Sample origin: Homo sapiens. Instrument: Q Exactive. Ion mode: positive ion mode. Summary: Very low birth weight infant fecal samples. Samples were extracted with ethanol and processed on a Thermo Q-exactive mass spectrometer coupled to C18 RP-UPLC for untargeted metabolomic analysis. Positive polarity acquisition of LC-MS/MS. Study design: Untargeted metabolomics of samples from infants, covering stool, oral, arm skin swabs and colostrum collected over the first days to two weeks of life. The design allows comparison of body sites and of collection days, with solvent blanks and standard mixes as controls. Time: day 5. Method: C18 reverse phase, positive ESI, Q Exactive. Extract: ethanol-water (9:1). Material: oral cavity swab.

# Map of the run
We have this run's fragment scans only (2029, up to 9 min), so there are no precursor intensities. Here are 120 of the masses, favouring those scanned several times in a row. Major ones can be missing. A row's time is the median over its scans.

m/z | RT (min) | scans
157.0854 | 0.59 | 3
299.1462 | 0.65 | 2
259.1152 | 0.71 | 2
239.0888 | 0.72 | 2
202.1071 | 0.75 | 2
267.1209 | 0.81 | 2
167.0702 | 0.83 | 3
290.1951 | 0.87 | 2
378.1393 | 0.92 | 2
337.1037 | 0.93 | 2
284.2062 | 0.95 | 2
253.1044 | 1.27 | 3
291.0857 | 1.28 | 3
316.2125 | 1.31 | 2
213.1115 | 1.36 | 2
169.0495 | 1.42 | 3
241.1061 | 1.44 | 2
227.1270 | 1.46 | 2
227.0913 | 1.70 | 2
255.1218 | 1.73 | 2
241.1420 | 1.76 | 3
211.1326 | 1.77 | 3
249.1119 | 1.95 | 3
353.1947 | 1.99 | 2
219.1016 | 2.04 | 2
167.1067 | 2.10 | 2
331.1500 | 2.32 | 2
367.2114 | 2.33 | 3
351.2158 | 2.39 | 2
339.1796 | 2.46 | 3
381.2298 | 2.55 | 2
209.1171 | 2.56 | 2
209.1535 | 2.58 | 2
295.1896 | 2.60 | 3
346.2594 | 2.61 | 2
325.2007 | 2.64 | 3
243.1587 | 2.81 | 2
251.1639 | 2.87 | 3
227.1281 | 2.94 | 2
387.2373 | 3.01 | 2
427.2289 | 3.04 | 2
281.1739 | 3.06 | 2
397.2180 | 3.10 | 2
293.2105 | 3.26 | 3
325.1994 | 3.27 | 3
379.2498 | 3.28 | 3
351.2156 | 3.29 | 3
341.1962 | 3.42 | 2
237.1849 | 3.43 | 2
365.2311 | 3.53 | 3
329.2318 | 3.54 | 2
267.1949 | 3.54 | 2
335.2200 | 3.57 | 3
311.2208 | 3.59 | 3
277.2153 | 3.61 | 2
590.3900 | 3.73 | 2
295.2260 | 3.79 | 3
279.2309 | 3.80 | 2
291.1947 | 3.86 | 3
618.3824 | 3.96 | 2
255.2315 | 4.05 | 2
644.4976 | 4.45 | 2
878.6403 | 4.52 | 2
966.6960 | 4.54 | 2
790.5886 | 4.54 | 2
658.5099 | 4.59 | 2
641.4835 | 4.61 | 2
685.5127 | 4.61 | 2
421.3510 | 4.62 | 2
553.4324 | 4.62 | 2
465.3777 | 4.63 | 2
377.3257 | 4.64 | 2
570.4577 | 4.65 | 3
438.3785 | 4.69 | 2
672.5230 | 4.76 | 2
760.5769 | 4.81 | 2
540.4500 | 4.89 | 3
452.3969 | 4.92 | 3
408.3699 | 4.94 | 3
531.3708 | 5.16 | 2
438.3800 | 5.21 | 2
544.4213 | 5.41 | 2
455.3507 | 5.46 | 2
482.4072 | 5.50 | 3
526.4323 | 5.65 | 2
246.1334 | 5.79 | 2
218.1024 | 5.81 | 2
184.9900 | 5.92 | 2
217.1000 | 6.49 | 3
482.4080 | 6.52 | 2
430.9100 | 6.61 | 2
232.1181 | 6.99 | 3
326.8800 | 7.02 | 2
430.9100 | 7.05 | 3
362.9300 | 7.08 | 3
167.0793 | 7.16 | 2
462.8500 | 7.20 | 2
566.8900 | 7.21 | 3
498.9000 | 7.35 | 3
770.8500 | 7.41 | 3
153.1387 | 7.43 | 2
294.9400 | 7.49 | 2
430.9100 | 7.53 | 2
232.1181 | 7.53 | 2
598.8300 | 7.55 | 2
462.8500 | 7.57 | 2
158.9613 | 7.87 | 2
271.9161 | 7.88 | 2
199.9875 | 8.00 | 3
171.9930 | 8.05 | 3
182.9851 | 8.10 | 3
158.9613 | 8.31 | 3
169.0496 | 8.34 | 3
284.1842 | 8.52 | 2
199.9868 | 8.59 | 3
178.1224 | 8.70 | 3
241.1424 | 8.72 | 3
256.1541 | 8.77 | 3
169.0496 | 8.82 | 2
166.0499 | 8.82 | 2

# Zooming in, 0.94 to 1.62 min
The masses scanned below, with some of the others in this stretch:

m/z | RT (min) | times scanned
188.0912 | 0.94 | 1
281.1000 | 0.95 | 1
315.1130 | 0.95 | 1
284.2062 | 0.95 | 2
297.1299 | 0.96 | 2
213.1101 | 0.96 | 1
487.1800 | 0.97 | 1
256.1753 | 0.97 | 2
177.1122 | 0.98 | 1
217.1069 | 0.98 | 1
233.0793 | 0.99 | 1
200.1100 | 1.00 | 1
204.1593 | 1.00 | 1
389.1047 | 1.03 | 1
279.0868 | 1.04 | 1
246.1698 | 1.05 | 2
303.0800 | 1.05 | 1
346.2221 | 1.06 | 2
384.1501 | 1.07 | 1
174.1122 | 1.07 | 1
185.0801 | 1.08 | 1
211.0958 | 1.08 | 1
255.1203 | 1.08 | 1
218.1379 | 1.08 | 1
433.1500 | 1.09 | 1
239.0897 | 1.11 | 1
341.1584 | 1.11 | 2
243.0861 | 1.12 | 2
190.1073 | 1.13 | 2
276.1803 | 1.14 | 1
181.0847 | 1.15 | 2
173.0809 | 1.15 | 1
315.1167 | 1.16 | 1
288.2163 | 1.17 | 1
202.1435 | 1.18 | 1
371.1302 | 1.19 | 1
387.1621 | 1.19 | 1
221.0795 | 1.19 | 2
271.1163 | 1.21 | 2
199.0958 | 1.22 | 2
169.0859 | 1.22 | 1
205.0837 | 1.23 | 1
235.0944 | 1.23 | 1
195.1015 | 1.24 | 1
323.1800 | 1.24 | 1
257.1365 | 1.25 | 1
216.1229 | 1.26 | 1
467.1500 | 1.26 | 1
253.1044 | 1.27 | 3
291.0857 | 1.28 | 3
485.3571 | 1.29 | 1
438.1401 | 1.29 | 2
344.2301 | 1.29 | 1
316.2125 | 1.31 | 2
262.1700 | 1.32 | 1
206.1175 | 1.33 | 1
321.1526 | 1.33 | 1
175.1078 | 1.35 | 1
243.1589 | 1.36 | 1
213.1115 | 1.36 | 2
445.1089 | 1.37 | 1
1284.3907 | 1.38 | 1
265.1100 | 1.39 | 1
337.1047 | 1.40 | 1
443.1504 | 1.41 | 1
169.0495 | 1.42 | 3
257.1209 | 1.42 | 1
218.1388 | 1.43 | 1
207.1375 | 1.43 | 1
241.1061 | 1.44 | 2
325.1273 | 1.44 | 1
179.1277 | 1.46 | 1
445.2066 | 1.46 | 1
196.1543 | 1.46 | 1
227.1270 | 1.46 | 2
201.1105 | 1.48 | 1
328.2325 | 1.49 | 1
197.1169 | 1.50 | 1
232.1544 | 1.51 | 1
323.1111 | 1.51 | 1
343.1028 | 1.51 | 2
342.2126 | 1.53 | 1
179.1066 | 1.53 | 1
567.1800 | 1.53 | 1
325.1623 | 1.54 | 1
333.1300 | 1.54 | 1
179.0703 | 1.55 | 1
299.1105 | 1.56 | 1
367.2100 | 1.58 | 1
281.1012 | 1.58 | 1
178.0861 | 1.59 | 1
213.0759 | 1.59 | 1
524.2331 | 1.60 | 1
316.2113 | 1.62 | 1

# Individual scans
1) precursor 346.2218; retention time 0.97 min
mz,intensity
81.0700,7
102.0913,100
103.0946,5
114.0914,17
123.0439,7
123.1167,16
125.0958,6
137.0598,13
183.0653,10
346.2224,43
Best ion formula, uncertain: C17H32NO6+. Confidence 0.66.
Peak formulas, by exact mass: 81.0700 C6H9+ | 102.0913 C5H12NO+ | 114.0914 C6H12NO+ | 123.0439 C7H7O2+ | 123.1167 C9H15+ | 137.0598 C8H9O2+ | 183.0653 C9H11O4+ | 346.2224 precursor

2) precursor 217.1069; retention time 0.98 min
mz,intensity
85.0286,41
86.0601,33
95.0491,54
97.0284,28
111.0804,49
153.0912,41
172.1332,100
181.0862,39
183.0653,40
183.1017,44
Ion C10H17O5+, likely [M+H]+ of C10H16O5; structure open. Confidence 0.73.
Peak formulas, by exact mass: 85.0286 C4H5O2+ | 95.0491 C6H7O+ | 97.0284 C5H5O2+ | 111.0804 C7H11O+ | 153.0912 C9H13O2+ (loss of CH2O2 + H2O) | 181.0862 C10H13O3+ (loss of 2 H2O) | 183.0653 C9H11O4+

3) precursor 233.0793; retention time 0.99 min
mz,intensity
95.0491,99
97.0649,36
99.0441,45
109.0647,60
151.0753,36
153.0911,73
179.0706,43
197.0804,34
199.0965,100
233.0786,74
Formula: undetermined. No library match.

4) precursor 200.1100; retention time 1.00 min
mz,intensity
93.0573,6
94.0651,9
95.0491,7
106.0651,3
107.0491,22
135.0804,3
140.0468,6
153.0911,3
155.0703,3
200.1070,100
Tentative formulas, best first: C10H18NOS+, score 0.57. If C10H18NOS+: assigned ions: 107.0491 C7H7O+, 106.0651 C7H8N+, 95.0491 C6H7O+, 94.0651 C6H8N+. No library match.

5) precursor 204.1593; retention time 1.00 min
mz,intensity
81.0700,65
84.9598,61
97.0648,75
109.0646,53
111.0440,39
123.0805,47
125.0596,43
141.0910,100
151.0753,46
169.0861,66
Ion C10H22NO3+, likely [M+NH4]+ of C10H18O3; structure open. Confidence 0.75.
Peak formulas, by exact mass: 81.0700 C6H9+ | 97.0648 C6H9O+ | 109.0646 C7H9O+ | 111.0440 C6H7O2+ | 141.0910 C8H13O2+

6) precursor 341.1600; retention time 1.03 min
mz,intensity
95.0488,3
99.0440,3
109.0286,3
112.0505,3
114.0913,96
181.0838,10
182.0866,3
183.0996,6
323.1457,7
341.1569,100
Tentative formulas, best first: C18H21N4O3+, score 0.57. If right, neutral C18H20N4O3, [M+H]+. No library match.

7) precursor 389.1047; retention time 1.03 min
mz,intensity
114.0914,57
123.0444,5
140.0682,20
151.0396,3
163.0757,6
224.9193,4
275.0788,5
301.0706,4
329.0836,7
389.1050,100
Best ion formula, uncertain: C14H22NaO11+. Another ion of the same compound would help confirm this.

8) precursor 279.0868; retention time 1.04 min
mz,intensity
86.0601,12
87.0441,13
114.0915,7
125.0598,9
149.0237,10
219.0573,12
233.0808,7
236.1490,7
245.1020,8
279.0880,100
Ion C14H15O6+, likely [M+H]+ of C14H14O6; structure open. Confidence 0.79.
Peak formulas, by exact mass: 87.0441 C4H7O2+ | 125.0598 C7H9O2+ | 149.0237 C8H5O3+ | 233.0808 C13H13O4+ (loss of CH2O2) | 279.0880 precursor

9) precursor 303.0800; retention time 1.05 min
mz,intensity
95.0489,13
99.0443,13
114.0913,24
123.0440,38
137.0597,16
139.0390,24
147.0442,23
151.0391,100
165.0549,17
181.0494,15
Best ion formula, uncertain: C10H12N6NaO4+. Another ion of the same compound would help confirm this. Confidence 0.70.
Peak formulas, by exact mass: 95.0489 C6H7O+ | 99.0443 C5H7O2+

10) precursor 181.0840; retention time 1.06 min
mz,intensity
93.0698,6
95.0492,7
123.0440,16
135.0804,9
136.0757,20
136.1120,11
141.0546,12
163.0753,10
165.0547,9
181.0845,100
Best ion formula, uncertain: C8H14NaO3+. This scan alone may not settle the call.

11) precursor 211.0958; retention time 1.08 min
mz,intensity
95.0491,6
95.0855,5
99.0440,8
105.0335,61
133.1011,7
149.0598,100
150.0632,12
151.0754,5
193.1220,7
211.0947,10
[M+H]+ of C11H14O4; best candidate, uncertain: 2-(2-Hydroxyethoxy)ethyl benzoate, O=C(OCCOCCO)c1ccccc1. Confidence 0.51. Likely class: Benzene and substituted derivatives. This scan alone may not settle the call.
Structure candidates for C11H14O4 [M+H]+, most likely first: 51% 2-(2-Hydroxyethoxy)ethyl benzoate, O=C(OCCOCCO)c1ccccc1 | 49% something else
Peak formulas, by exact mass: 95.0491 C6H7O+ | 95.0855 C7H11+ | 99.0440 C5H7O2+ | 105.0335 C7H5O+ | 133.1011 C10H13+ (loss of CH2O4) | 149.0598 C9H9O2+ (loss of C2H6O2) | 151.0754 C9H11O2+ (loss of C2H4O2) | 211.0947 precursor

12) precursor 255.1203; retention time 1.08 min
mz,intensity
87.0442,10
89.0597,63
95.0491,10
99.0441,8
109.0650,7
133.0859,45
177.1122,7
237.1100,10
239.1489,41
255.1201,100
Ion C11H20NaO5+, likely [M+Na]+ of C11H20O5; structure open. This scan alone may not settle the call. Confidence 0.72.
Peak formulas, by exact mass: 87.0442 C4H7O2+ | 89.0597 C4H9O2+ | 95.0491 C6H7O+ | 99.0441 C5H7O2+ | 109.0650 C7H9O+ | 133.0859 C6H13O3+ | 177.1122 C8H17O4+ (loss of C3H3NaO) | 237.1100 C11H18NaO4+ (loss of H2O) | 255.1201 precursor

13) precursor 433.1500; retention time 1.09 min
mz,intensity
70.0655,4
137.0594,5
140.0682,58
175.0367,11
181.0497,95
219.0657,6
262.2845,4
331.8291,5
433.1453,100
Tentative formulas, best first: C23H21N4O5+, score 0.12. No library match.

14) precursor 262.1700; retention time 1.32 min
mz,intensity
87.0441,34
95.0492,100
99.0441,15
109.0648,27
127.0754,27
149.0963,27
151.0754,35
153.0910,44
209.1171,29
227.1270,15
Formula: undetermined. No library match.

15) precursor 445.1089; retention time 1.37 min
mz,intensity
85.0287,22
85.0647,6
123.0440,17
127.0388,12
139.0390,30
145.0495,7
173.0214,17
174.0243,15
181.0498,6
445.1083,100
Small ions: 85.0287 C4H5O2+. Formula: undetermined. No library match.

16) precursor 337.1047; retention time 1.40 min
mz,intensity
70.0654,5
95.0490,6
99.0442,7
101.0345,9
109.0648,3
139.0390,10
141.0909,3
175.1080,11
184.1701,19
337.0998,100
Small ions: 70.0654 C4H8N+. Formula: undetermined. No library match.

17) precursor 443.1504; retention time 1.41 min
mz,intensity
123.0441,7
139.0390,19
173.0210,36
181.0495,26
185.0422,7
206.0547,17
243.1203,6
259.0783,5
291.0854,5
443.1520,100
Ion C18H28NaO11+, likely [M+Na]+ of C18H28O11; structure open. Confidence 0.90.
Peak formulas, by exact mass: 123.0441 C7H7O2+ | 139.0390 C7H7O3+ | 173.0210 C8H6NaO3+ | 181.0495 C9H9O4+ | 185.0422 C6H10NaO5+ | 206.0547 C9H11NaO4+• | 243.1203 C10H20NaO5+ | 259.0783 C9H16NaO7+ | 443.1520 precursor

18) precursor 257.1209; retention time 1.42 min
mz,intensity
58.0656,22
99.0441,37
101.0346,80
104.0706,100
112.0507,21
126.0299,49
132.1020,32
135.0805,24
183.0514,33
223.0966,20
Small ions: 104.0706 C4H10NO2+, 58.0656 C3H8N+. Formula: undetermined. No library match.

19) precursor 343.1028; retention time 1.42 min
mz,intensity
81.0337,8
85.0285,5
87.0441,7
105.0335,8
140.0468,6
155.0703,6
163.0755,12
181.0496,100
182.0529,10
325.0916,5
Tentatively COc1cc(C(=O)OCC2OC(O)C(O)C(O)C2O)cc(OC)c1O or a related isomer (C15H20O10, [M+H-H2O]+). Confidence 0.55.
Peak formulas, by exact mass: 81.0337 C5H5O+ | 85.0285 C4H5O2+ | 87.0441 C4H7O2+ | 105.0335 C7H5O+ | 155.0703 C8H11O3+ | 163.0755 C10H11O2+ | 181.0496 C9H9O4+ | 325.0916 C15H17O8+ (loss of H2O)

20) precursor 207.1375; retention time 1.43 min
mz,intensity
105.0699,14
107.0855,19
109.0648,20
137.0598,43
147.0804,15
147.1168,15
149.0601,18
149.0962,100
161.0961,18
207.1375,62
Mass differences fit C2H6O to 161.0961, C2H4O2 to 147.1168. Small ions: 147.1168 C11H15+, 107.0855 C8H11+, 105.0699 C8H9+. Formula: undetermined. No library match.

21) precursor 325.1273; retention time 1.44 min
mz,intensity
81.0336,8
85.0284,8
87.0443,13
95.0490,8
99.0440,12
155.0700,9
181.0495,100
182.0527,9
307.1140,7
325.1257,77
Best ion formula, uncertain: C14H22NaO7+. This scan alone may not settle the call. Confidence 0.53.
Peak formulas, by exact mass: 81.0336 C5H5O+ | 85.0284 C4H5O2+ | 87.0443 C4H7O2+ | 95.0490 C6H7O+ | 99.0440 C5H7O2+ | 155.0700 C8H11O3+ | 181.0495 C9H9O4+ | 307.1140 C14H20NaO6+ (loss of H2O) | 325.1257 precursor

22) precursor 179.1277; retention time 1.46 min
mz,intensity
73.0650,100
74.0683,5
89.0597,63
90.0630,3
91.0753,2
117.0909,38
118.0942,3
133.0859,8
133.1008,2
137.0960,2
Tentatively 2-[2-(2-Ethoxyethoxy)ethoxy]ethanol, CCOCCOCCOCCO or a related isomer (C8H18O4, [M+H]+). Confidence 0.56. Likely class: Organooxygen compounds.
Structure candidates for C8H18O4 [M+H]+, most likely first: 42% 2-[2-(2-Ethoxyethoxy)ethoxy]ethanol, CCOCCOCCOCCO | 58% something else
Peak formulas, by exact mass: 73.0650 C4H9O+ | 89.0597 C4H9O2+ (loss of C4H10O2) | 117.0909 C6H13O2+ (loss of C2H6O2) | 133.0859 C6H13O3+ (loss of C2H6O)

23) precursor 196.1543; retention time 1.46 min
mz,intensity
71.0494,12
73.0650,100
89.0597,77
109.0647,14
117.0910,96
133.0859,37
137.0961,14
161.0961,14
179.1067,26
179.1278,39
Appears at about the same time as scan 22, and together they fit one molecule, C8H18O4, as [M+H]+ there and [M+NH4]+ here. Likely 2-[2-(2-Ethoxyethoxy)ethoxy]ethanol, CCOCCOCCOCCO (C8H18O4, [M+NH4]+). Confidence 0.80. Likely class: Organooxygen compounds.
Structure candidates for C8H18O4 [M+NH4]+, most likely first: 80% 2-[2-(2-Ethoxyethoxy)ethoxy]ethanol, CCOCCOCCOCCO | 20% something else
Peak formulas, by exact mass: 71.0494 C4H7O+ | 73.0650 C4H9O+ | 89.0597 C4H9O2+ | 117.0910 C6H13O2+ | 133.0859 C6H13O3+ | 179.1278 C8H19O4+ (loss of NH3)

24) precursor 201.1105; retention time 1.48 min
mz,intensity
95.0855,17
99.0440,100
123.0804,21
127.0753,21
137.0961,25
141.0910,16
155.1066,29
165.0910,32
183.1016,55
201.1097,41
Elutes with scan 23, and together they fit one molecule, C8H18O4, as [M+NH4]+ there and [M+Na]+ here. From this scan alone: Best ion formula, uncertain: C10H17O4+. This scan alone may not settle the call. Confidence 0.84.
Structure candidates for C10H16O4 [M+H]+, most likely first: 24% 6,9-dioxo-decanoic acid, CC(=O)CCC(=O)CCCCC(=O)O | 76% something else
Peak formulas, by exact mass: 95.0855 C7H11+ | 99.0440 C5H7O2+ | 127.0753 C7H11O2+ (loss of C3H6O2) | 137.0961 C9H13O+ (loss of CH2O2 + H2O) | 141.0910 C8H13O2+ (loss of C2H4O2) | 155.1066 C9H15O2+ (loss of CH2O2) | 165.0910 C10H13O2+ (loss of 2 H2O) | 183.1016 C10H15O3+ (loss of H2O) | 201.1097 precursor

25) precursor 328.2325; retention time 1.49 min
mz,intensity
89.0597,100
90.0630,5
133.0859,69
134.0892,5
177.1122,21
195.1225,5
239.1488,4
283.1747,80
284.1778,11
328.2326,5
[M+NH4]+ of C14H30O7; best candidate, uncertain: CCOCCOCCOCCOCCOCCOCCO. Confidence 0.63. Likely class: Organooxygen compounds.
Structure candidates for C14H30O7 [M+NH4]+, most likely first: 63% CCOCCOCCOCCOCCOCCOCCO | 37% something else
Peak formulas, by exact mass: 89.0597 C4H9O2+ | 133.0859 C6H13O3+ | 177.1122 C8H17O4+ | 195.1225 C8H19O5+ | 239.1488 C10H23O6+ (loss of C4H11NO) | 283.1747 C12H27O7+ (loss of C2H7N) | 328.2326 precursor

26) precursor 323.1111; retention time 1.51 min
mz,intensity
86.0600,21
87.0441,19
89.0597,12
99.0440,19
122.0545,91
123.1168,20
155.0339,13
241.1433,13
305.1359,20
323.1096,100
Small ions: 123.1168 C9H15+, 89.0597 C4H9O2+, 87.0441 C4H7O2+, 86.0600 C4H8NO+. Formula: undetermined. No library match.

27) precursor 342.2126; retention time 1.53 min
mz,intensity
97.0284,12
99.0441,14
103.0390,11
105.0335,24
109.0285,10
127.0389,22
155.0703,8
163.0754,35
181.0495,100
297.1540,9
Ion C14H32NO8+, likely [M+NH4]+ of C14H28O8; structure open. This scan alone may not settle the call. Confidence 0.80.
Peak formulas, by exact mass: 97.0284 C5H5O2+ | 99.0441 C5H7O2+ | 103.0390 C4H7O3+ | 105.0335 C7H5O+ | 109.0285 C6H5O2+ | 127.0389 C6H7O3+ | 155.0703 C8H11O3+ | 163.0754 C10H11O2+ | 181.0495 C9H9O4+ | 297.1540 C12H25O8+ (loss of C2H7N)

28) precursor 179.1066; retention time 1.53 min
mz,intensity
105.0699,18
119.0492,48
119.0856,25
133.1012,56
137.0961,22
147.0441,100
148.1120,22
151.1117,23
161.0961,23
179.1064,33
Composition C11H15O2+; not identified further. Confidence 0.99.
Peak formulas, by exact mass: 105.0699 C8H9+ (loss of C3H6O2) | 119.0492 C8H7O+ (loss of C3H8O) | 119.0856 C9H11+ (loss of C2H4O2) | 133.1012 C10H13+ (loss of CH2O2) | 137.0961 C9H13O+ (loss of C2H2O) | 151.1117 C10H15O+ (loss of CO) | 161.0961 C11H13O+ (loss of H2O) | 179.1064 precursor

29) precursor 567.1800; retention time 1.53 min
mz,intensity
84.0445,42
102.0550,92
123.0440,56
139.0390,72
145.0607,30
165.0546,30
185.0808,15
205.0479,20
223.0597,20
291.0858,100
Small ions: 102.0550 C4H8NO2+, 84.0445 C4H6NO+. Tentative formulas, best first: C18H36N2O16P+, score 0.16. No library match.

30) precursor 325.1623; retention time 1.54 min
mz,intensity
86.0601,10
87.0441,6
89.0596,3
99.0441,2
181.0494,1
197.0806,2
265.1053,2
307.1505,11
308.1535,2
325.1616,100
Ion C15H26NaO6+, likely [M+Na]+ of C15H26O6; structure open. Confidence 0.74.
Peak formulas, by exact mass: 87.0441 C4H7O2+ | 89.0596 C4H9O2+ | 99.0441 C5H7O2+ | 197.0806 C10H13O4+ | 265.1053 C12H18NaO5+ (loss of C3H8O) | 307.1505 C15H24NaO5+ (loss of H2O) | 325.1616 precursor

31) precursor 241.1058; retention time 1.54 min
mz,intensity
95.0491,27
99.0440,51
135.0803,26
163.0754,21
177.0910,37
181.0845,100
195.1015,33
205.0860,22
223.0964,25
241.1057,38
Ion C12H17O5+, likely [M+H]+ of C12H16O5; structure open. Confidence 0.88.
Peak formulas, by exact mass: 95.0491 C6H7O+ | 99.0440 C5H7O2+ | 163.0754 C10H11O2+ (loss of C2H6O3) | 177.0910 C11H13O2+ (loss of CH2O2 + H2O) | 195.1015 C11H15O3+ (loss of CH2O2) | 205.0860 C12H13O3+ (loss of 2 H2O) | 223.0964 C12H15O4+ (loss of H2O) | 241.1057 precursor

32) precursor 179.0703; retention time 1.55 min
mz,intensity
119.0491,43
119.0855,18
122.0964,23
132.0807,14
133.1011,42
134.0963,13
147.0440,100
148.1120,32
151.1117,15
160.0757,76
Composition C10H11O3+; not identified further. This scan alone may not settle the call.

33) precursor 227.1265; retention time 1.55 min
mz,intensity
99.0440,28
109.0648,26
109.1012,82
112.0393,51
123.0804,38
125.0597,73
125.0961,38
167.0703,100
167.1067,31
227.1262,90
Composition C12H19O4+; not identified further. This scan alone may not settle the call. Confidence 0.97.
Peak formulas, by exact mass: 99.0440 C5H7O2+ | 109.0648 C7H9O+ | 109.1012 C8H13+ | 125.0597 C7H9O2+ | 167.0703 C9H11O3+ (loss of C3H8O) | 167.1067 C10H15O2+ (loss of C2H4O2) | 227.1262 precursor

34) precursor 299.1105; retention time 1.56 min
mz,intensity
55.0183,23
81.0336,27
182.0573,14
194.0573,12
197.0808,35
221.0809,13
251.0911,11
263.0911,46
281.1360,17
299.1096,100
Mass differences fit 2 H2O to 263.0911. Small ions: 55.0183 C3H3O+. Formula: undetermined. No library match.

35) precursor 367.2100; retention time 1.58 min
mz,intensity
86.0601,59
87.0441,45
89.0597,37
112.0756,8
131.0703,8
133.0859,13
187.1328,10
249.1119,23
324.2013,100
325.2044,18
Small ions: 89.0597 C4H9O2+, 87.0441 C4H7O2+, 86.0601 C4H8NO+. Formula: undetermined. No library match.

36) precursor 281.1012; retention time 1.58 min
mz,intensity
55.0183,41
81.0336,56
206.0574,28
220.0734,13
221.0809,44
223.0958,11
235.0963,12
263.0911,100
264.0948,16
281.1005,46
Best ion formula, uncertain: C12H18NaO6+. Another ion of the same compound would help confirm this. Confidence 0.71.
Peak formulas, by exact mass: 55.0183 C3H3O+ | 81.0336 C5H5O+ | 221.0809 C12H13O4+ | 223.0958 C12H15O4+ | 281.1005 precursor

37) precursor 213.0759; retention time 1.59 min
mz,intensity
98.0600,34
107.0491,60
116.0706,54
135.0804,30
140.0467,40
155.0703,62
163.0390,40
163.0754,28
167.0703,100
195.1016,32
[M+H]+ of C10H12O5; best candidate, uncertain: Danielone, COc1cc(C(=O)CO)cc(OC)c1O. Confidence 0.65.
Structure candidates for C10H12O5 [M+H]+, most likely first: 65% Danielone, COc1cc(C(=O)CO)cc(OC)c1O | 35% something else
Peak formulas, by exact mass: 107.0491 C7H7O+ | 140.0467 C7H8O3+• | 155.0703 C8H11O3+ (loss of C2H2O2) | 163.0390 C9H7O3+ | 167.0703 C9H11O3+ (loss of CH2O2)

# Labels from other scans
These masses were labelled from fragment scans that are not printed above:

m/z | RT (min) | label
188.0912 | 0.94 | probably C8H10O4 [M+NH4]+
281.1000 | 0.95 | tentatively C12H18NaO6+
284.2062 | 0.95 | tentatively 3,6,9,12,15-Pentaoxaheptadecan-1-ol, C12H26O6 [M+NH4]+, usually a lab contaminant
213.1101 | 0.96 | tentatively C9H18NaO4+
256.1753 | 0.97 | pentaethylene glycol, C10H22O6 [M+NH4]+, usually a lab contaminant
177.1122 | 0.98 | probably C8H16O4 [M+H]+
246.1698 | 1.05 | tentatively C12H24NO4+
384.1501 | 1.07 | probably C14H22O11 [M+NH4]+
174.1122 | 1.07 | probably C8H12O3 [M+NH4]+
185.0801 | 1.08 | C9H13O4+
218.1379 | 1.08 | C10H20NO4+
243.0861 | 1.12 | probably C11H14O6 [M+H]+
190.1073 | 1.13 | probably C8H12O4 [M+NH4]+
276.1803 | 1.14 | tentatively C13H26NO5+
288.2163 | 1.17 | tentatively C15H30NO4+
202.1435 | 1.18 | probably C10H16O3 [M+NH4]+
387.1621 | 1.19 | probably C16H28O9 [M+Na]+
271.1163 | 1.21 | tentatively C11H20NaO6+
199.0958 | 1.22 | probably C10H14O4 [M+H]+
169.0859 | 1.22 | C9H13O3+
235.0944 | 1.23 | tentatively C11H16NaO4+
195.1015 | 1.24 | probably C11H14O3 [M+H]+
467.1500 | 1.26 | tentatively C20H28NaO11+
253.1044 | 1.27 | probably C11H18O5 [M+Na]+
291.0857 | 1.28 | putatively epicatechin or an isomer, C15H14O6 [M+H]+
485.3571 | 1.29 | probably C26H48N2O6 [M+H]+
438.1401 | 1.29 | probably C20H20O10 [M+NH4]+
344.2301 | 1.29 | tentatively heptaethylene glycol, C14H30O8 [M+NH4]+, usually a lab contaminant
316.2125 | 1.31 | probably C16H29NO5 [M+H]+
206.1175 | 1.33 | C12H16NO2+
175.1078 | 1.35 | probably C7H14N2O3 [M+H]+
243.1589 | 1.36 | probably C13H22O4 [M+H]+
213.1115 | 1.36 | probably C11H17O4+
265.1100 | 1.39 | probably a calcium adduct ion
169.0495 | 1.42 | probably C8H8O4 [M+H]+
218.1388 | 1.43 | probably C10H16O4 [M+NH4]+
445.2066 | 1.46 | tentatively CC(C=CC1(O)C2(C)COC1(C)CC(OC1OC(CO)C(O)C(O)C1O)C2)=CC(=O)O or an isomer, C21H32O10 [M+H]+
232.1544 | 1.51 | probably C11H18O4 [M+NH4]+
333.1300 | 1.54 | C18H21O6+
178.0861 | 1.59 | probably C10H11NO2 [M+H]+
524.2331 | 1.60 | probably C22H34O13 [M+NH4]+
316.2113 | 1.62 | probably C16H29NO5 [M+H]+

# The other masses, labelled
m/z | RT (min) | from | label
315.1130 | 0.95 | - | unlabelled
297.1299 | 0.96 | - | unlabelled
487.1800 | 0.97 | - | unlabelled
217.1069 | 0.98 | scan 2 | probably C10H16O5 [M+H]+
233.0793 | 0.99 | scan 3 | unlabelled
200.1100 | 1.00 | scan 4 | unlabelled
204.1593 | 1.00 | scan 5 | probably C10H18O3 [M+NH4]+
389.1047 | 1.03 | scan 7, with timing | probably [M+Na]+ of the molecule that gives 384.1501 (C14H22O11)
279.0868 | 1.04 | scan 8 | probably C14H14O6 [M+H]+
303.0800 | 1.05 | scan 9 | tentatively C10H12N6NaO4+
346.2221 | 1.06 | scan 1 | tentatively C17H32NO6+
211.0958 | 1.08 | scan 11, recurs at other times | tentatively 2-(2-Hydroxyethoxy)ethyl benzoate, C11H14O4 [M+H]+, usually a lab contaminant (perhaps background, or a peak's tail)
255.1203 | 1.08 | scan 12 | probably C11H20O5 [M+Na]+
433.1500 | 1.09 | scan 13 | unlabelled
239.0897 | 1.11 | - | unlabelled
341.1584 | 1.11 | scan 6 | unlabelled
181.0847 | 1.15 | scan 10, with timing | tentatively C8H14NaO3+, though it may just be [M+H-H2O]+ of the molecule that gives 199.0958 (C10H14O4)
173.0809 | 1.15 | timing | probably [M+H]+ of the molecule that gives 190.1073 (C8H12O4)
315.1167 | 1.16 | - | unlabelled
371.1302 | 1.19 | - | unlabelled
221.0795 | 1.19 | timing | probably [M+Na]+ of the molecule that gives 199.0958 (C10H14O4)
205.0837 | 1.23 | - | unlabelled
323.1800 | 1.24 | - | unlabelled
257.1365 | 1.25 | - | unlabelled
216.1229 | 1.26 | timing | probably [M+NH4]+ of the molecule that gives 199.0958 (C10H14O4)
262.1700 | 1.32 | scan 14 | unlabelled
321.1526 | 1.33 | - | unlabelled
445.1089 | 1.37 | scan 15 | unlabelled
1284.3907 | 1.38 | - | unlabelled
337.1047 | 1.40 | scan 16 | unlabelled
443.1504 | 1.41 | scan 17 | probably C18H28O11 [M+Na]+
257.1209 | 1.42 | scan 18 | unlabelled
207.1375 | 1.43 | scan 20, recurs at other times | unlabelled (perhaps background, or a peak's tail)
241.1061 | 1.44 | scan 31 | probably C12H16O5 [M+H]+
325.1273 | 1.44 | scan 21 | tentatively C14H22NaO7+
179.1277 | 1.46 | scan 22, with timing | probably [M+H]+ of the molecule that gives 196.1543 (likely 2-[2-(2-Ethoxyethoxy)ethoxy]ethanol), usually a lab contaminant
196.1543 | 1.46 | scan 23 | likely 2-[2-(2-Ethoxyethoxy)ethoxy]ethanol, C8H18O4 [M+NH4]+, usually a lab contaminant
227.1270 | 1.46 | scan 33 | probably C12H19O4+
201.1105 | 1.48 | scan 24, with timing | tentatively C10H17O4+, though it may just be [M+Na]+ of the molecule that gives 196.1543 (likely 2-[2-(2-Ethoxyethoxy)ethoxy]ethanol), usually a lab contaminant
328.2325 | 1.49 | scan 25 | tentatively CCOCCOCCOCCOCCOCCOCCO, C14H30O7 [M+NH4]+, usually a lab contaminant
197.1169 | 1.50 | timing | probably [M+H-H2O]+ of the molecule that gives 232.1544 (C11H18O4)
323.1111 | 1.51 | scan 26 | unlabelled
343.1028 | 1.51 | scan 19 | tentatively COc1cc(C(=O)OCC2OC(O)C(O)C(O)C2O)cc(OC)c1O or an isomer, C15H20O10 [M+H-H2O]+
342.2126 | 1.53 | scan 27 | probably C14H28O8 [M+NH4]+
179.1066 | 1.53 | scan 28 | C11H15O2+
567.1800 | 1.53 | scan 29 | unlabelled
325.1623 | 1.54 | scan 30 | probably C15H26O6 [M+Na]+
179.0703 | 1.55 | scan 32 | probably C10H11O3+
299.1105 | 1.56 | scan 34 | unlabelled
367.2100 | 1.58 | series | likely a PEG-type polymer or detergent, in a series with steps of C2H4O
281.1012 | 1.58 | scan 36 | tentatively C12H18NaO6+
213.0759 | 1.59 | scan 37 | tentatively Danielone, C10H12O5 [M+H]+

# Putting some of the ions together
- At 1.07 min, 2 masses probably come from one molecule, C14H22O11: 384.1501 [M+NH4]+ and 389.1047 [M+Na]+.
- At 1.13 min, 2 masses probably come from one molecule, C8H12O4: 190.1073 [M+NH4]+ and 173.0809 [M+H]+.
- At 1.22 min, 3 masses probably come from one molecule, C10H14O4: 199.0958 [M+H]+, 221.0795 [M+Na]+ and 216.1229 [M+NH4]+.
- At 1.46 min, 2 masses probably come from one molecule, likely 2-[2-(2-Ethoxyethoxy)ethoxy]ethanol (C8H18O4), usually a lab contaminant: 196.1543 [M+NH4]+ and 179.1277 [M+H]+.
- At 1.51 min, 2 masses probably come from one molecule, C11H18O4: 232.1544 [M+NH4]+ and 197.1169 [M+H-H2O]+.